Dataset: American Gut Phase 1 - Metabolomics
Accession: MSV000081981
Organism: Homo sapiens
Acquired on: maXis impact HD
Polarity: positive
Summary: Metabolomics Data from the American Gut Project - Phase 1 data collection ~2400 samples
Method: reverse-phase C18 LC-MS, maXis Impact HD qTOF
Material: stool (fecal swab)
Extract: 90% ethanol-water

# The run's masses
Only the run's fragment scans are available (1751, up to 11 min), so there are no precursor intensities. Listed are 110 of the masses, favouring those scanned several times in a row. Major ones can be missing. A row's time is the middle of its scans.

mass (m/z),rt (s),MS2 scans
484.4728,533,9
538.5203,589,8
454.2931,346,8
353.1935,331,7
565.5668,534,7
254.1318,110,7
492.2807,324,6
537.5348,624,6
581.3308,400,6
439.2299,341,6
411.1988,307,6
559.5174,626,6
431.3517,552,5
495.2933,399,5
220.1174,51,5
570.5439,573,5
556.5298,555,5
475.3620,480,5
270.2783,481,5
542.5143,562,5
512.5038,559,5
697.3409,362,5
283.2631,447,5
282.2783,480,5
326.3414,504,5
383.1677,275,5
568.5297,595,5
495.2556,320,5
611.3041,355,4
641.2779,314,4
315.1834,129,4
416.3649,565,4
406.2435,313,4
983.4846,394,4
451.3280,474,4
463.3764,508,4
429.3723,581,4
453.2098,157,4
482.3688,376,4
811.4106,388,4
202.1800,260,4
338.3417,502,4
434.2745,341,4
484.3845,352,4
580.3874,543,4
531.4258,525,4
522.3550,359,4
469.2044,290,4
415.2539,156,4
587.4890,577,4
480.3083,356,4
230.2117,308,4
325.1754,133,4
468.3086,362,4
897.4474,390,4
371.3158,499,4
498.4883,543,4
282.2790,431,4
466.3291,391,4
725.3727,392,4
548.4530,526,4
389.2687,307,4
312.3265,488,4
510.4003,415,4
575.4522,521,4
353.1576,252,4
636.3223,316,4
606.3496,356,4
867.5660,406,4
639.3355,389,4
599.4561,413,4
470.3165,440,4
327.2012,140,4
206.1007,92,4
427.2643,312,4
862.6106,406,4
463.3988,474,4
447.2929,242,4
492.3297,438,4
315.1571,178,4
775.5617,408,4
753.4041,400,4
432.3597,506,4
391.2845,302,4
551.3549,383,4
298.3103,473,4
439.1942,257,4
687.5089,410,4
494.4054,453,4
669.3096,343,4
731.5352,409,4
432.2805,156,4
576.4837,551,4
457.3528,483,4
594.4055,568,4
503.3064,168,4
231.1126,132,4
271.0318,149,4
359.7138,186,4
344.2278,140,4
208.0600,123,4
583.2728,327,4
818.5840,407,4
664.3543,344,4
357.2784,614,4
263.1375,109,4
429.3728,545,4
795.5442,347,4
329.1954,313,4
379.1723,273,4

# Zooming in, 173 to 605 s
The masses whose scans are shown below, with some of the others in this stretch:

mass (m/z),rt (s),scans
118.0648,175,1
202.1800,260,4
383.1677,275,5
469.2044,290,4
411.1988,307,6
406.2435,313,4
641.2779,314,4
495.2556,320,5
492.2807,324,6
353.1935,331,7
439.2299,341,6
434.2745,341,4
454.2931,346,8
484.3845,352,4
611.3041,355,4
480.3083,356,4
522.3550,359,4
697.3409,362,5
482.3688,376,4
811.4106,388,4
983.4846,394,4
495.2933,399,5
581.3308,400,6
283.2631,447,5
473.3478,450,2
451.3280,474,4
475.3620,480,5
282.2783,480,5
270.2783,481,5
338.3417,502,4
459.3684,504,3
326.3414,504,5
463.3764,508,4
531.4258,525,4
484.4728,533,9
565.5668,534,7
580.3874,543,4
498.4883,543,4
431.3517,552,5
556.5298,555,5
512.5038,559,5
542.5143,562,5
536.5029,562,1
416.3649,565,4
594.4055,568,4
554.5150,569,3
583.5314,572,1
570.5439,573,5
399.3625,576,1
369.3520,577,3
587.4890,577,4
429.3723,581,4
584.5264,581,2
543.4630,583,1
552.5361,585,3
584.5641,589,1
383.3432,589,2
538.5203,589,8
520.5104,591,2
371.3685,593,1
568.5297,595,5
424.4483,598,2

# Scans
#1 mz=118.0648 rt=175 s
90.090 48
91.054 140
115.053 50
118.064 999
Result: Ion formula C8H8N+; adduct and structure open. Estimated probability 1.00.
Assigned peaks: 91.054 C7H7+ (HCN lost); 118.064 C8H8N+ (precursor)

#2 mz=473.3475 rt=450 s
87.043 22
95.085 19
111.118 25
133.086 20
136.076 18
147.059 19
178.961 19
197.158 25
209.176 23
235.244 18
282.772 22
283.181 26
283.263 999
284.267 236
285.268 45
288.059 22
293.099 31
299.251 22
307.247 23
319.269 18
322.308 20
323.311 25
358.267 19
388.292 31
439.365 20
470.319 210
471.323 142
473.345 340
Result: Ion formula C26H49O7+; adduct and structure open. This ion alone may not settle the call. Estimated probability 0.91.
Assigned peaks: 283.263 C18H35O2+; 473.345 C26H49O7+ (precursor)

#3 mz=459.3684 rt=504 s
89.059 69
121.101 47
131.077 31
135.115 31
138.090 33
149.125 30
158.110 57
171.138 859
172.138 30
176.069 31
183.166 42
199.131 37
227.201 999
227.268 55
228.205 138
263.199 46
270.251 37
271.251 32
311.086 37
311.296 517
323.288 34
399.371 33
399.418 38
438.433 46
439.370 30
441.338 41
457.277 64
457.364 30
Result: C26H51O6+; most likely C26H50O6 as [M+H]+. No structure assigned. Estimated probability 0.93.
Assigned peaks: 121.101 C9H13+; 171.138 C10H19O2+; 227.201 C14H27O2+; 311.296 C20H39O2+

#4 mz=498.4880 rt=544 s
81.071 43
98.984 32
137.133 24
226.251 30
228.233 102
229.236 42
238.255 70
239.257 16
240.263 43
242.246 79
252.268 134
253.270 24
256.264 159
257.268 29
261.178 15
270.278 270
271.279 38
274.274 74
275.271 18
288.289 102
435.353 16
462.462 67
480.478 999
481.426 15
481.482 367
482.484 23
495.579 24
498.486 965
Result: C31H64NO3+; most likely C31H63NO3 as [M+H]+. No structure assigned. Estimated probability 0.99. Class: Sphingolipids.
Assigned peaks: 81.071 C6H9+; 228.233 C14H30NO+; 242.246 C15H32NO+; 252.268 C17H34N+; 256.264 C16H34NO+; 270.278 C17H36NO+; 274.274 C16H36NO2+; 288.289 C17H38NO2+; 480.478 C31H62NO2+ (H2O lost); 498.486 C31H64NO3+ (precursor)

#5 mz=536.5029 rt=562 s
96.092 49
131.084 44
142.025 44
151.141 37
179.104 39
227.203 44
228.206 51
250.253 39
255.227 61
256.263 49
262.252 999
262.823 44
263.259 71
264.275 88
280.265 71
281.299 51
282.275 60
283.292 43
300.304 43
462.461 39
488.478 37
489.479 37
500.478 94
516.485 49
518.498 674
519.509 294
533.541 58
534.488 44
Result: C34H66NO3+; most likely C34H65NO3 as [M+H]+. No structure assigned. This scan alone may not settle the call. Estimated probability 0.78.
Assigned peaks: 256.263 C16H34NO+; 262.252 C18H32N+

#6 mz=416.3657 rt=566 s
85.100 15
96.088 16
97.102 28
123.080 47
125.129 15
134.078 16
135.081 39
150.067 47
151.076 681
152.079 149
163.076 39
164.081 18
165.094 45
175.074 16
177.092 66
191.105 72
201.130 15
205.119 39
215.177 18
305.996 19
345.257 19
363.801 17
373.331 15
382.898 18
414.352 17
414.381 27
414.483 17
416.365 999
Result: Fragments with one fitting formula: 151.076 C9H11O2+. Formula candidates: C24H51NO2P+ 0.09. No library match.

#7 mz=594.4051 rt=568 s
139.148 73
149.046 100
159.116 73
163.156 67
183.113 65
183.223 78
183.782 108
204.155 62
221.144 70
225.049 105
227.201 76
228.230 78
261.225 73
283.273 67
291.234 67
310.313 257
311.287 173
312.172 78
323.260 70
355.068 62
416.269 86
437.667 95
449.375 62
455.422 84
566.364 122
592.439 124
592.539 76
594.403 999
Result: Fragments with one fitting formula: 163.156 C6H19N4O+, 159.116 C12H15+, 139.148 C10H19+. No formula scored well. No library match.

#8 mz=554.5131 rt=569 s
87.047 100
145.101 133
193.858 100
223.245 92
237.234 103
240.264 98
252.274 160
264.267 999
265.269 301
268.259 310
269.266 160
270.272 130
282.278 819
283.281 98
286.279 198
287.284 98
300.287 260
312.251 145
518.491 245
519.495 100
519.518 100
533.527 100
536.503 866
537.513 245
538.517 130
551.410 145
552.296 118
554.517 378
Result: Probably Cer 34:1;O3, C34H67NO4, as [M+H]+. Estimated probability 0.75.
Assigned peaks: 145.101 C11H13+; 264.267 C18H34N+; 282.278 C18H36NO+; 300.287 C18H38NO2+; 312.251 C18H34NO3+; 518.491 C34H64NO2+ (2 H2O lost); 536.503 C34H66NO3+ (H2O lost); 554.517 C34H68NO4+ (precursor)

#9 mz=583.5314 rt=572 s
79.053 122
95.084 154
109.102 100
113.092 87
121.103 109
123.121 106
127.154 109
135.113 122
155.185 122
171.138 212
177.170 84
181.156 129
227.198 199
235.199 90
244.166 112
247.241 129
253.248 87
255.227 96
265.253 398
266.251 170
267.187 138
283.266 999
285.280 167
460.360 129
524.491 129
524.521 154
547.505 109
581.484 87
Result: Best ion formula, uncertain: C36H71O5+.

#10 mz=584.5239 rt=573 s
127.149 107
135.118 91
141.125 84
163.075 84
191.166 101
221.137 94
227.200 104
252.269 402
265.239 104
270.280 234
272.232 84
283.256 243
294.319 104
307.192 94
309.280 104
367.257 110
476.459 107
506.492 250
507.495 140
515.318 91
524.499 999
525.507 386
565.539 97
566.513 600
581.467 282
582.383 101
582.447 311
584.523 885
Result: Best ion formula, uncertain: C35H70NO5+.

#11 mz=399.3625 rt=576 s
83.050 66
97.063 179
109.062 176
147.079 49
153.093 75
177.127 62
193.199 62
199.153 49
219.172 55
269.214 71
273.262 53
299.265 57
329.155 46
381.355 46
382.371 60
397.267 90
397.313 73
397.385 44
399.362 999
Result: Ion formula C28H47O+; adduct and structure open. This scan alone may not settle the call.

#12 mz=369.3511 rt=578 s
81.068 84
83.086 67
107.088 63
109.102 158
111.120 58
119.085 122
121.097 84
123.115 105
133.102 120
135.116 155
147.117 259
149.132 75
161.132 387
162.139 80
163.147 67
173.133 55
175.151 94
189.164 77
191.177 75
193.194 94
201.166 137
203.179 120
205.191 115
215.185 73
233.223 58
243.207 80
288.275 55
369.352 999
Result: [M+H-H2O]+ of C27H46O; best candidate, uncertain: Cholesterol, CC(C)CCCC(C)C1CCC2C3CC=C4CC(O)CCC4(C)C3CCC12C. Estimated probability 0.57.
Ranked candidates for C27H46O [M+H-H2O]+: Cholesterol, CC(C)CCCC(C)C1CCC2C3CC=C4CC(O)CCC4(C)C3CCC12C: 0.57; none of these: 0.43
Assigned peaks: 83.086 C6H11+; 109.102 C8H13+; 119.085 C9H11+; 135.116 C10H15+; 147.117 C11H15+; 149.132 C11H17+; 161.132 C12H17+; 163.147 C12H19+; 173.133 C13H17+; 189.164 C14H21+; 193.194 C14H25+; 203.179 C15H23+; 369.352 C27H45+ (precursor)

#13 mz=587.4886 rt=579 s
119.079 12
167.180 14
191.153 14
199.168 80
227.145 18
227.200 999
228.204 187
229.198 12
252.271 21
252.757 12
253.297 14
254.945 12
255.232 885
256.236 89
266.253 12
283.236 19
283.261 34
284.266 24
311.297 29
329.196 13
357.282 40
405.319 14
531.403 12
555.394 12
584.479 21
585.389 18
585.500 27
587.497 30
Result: Best ion formula, uncertain: C34H67O7+. This scan alone may not settle the call. Estimated probability 0.81.
Assigned peaks: 199.168 C12H23O2+; 227.200 C14H27O2+; 255.232 C16H31O2+

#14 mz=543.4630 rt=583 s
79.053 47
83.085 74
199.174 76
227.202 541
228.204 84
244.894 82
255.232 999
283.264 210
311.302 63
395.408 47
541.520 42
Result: Best ion formula, uncertain: C32H63O6+. This scan alone may not settle the call. Estimated probability 0.78.
Assigned peaks: 83.085 C6H11+; 255.232 C16H31O2+; 283.264 C18H35O2+

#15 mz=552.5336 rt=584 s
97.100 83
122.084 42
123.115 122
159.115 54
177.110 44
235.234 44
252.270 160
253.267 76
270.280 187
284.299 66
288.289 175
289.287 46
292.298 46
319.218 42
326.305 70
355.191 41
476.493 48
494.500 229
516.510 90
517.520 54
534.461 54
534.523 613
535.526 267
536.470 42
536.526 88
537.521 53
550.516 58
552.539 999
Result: Neutral losses: H2O to 534.523, 2 H2O to 516.510. Fragments with one fitting formula: 97.100 C7H13+. No formula scored well. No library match.

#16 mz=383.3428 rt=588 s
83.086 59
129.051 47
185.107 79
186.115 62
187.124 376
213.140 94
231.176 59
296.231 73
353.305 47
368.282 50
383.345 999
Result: Formula candidates: C26H43N2+ 0.67. If right, neutral C26H42N2, [M+H]+. If C26H43N2+: fragments: 187.124 C12H15N2+, 185.107 C12H13N2+, 83.086 C6H11+. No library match.

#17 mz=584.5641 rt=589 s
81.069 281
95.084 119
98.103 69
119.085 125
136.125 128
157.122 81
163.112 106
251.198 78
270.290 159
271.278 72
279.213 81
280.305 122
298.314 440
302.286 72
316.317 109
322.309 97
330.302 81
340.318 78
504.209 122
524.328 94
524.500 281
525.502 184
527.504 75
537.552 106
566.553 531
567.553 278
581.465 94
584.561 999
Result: Ion formula C36H74NO4+; adduct and structure open. This scan alone may not settle the call.

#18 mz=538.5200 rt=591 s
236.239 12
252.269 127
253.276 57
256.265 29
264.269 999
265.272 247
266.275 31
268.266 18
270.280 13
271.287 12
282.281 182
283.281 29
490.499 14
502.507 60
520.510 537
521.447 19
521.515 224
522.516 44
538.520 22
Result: C34H67NO3, seen as [M+H]+: Cer 18:1;O2/16:0.
Assigned peaks: 252.269 C17H34N+; 264.269 C18H34N+; 490.499 C33H64NO+ (CH4O2 lost); 520.510 C34H66NO2+ (H2O lost); 538.520 C34H68NO3+ (precursor)

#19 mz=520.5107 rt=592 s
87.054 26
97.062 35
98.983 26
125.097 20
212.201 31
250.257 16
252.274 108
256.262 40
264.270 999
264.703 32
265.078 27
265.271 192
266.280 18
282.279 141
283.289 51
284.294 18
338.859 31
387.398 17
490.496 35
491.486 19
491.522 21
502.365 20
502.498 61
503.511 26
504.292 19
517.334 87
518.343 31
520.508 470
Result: Elutes with scan 18, and the two masses fit one molecule, C34H67NO3, as [M+H]+ there and [M+H-H2O]+ here. So this ion is probably C34H66NO2+.

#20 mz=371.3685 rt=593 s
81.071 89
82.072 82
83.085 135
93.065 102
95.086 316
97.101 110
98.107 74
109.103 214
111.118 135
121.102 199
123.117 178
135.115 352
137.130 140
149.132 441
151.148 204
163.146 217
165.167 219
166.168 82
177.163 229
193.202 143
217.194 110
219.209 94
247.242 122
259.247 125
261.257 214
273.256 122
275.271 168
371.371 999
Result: Fragments with one fitting formula: 151.148 C11H19+, 149.132 C11H17+, 123.117 C9H15+, 97.101 C7H13+, 95.086 C7H11+, 83.085 C6H11+. No formula scored well. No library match.

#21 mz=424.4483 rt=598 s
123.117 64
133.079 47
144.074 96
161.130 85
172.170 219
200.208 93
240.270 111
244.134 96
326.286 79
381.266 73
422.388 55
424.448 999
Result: Best ion formula, uncertain: C28H58NO+. This scan alone may not settle the call.

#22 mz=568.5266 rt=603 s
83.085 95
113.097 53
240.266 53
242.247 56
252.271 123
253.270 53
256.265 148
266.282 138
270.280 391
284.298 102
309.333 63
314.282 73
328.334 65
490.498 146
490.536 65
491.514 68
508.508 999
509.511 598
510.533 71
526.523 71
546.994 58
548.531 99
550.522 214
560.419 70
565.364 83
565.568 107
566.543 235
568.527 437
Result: Best ion formula, uncertain: C35H70NO4+. This scan alone may not settle the call.

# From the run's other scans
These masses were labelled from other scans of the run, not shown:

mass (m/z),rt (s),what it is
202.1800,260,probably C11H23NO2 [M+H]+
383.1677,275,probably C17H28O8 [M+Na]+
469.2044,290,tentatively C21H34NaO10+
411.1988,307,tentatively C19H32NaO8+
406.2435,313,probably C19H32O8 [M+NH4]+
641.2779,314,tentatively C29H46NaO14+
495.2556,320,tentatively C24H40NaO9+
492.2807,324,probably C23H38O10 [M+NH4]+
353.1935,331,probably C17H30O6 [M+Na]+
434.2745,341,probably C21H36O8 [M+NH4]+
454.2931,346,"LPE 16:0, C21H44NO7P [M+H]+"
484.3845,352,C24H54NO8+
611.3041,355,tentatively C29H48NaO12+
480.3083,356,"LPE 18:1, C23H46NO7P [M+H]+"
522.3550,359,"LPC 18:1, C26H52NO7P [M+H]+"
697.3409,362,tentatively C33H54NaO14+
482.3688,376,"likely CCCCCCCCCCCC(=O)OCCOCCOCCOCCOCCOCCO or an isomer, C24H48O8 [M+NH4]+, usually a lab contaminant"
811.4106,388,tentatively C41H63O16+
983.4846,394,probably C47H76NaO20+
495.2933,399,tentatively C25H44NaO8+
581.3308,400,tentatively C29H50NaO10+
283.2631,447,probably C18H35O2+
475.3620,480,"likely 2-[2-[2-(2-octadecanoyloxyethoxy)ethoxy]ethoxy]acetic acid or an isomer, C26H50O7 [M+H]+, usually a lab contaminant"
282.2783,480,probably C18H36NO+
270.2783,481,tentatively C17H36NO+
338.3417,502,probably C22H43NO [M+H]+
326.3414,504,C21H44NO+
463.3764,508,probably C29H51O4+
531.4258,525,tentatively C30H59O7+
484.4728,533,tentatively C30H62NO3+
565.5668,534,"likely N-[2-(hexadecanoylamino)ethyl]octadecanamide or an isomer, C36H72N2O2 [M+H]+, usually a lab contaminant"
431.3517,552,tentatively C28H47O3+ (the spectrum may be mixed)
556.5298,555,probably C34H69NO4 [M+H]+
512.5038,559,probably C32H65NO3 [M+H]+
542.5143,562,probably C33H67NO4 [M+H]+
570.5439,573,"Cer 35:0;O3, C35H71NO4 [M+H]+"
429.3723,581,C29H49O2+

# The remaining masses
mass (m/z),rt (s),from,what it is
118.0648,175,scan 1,C8H8N+
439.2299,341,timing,probably [M+Na]+ of the molecule that gives 434.2745 (C21H36O8)
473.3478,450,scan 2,probably C26H49O7+
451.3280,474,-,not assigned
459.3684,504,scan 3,probably C26H50O6 [M+H]+
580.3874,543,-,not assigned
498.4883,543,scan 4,probably C31H63NO3 [M+H]+
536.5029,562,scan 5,probably C34H65NO3 [M+H]+
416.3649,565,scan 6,not assigned
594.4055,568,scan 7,not assigned
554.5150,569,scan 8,"likely Cer 34:1;O3, C34H67NO4 [M+H]+"
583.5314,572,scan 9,tentatively C36H71O5+
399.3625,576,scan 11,probably C28H47O+
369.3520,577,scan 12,"tentatively Cholesterol, C27H46O [M+H-H2O]+"
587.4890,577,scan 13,tentatively C34H67O7+
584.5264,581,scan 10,tentatively C35H70NO5+
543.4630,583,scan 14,tentatively C32H63O6+
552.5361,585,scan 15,not assigned
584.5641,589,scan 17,probably C36H74NO4+
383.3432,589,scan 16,not assigned
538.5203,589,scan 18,"putatively Cer 18:1;O2/16:0, C34H67NO3 [M+H]+"
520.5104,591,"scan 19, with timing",probably [M+H-H2O]+ of the molecule that gives 538.5203 (putatively Cer 18:1;O2/16:0)
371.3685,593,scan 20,not assigned
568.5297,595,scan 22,tentatively C35H70NO4+
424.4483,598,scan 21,tentatively C28H58NO+

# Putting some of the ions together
- At 341 s, 2 masses probably come from one molecule, C21H36O8: 434.2745 [M+NH4]+ and 439.2299 [M+Na]+.
- At 589 s, 2 masses probably come from one molecule, putatively Cer 18:1;O2/16:0 (C34H67NO3): 538.5203 [M+H]+ and 520.5104 [M+H-H2O]+.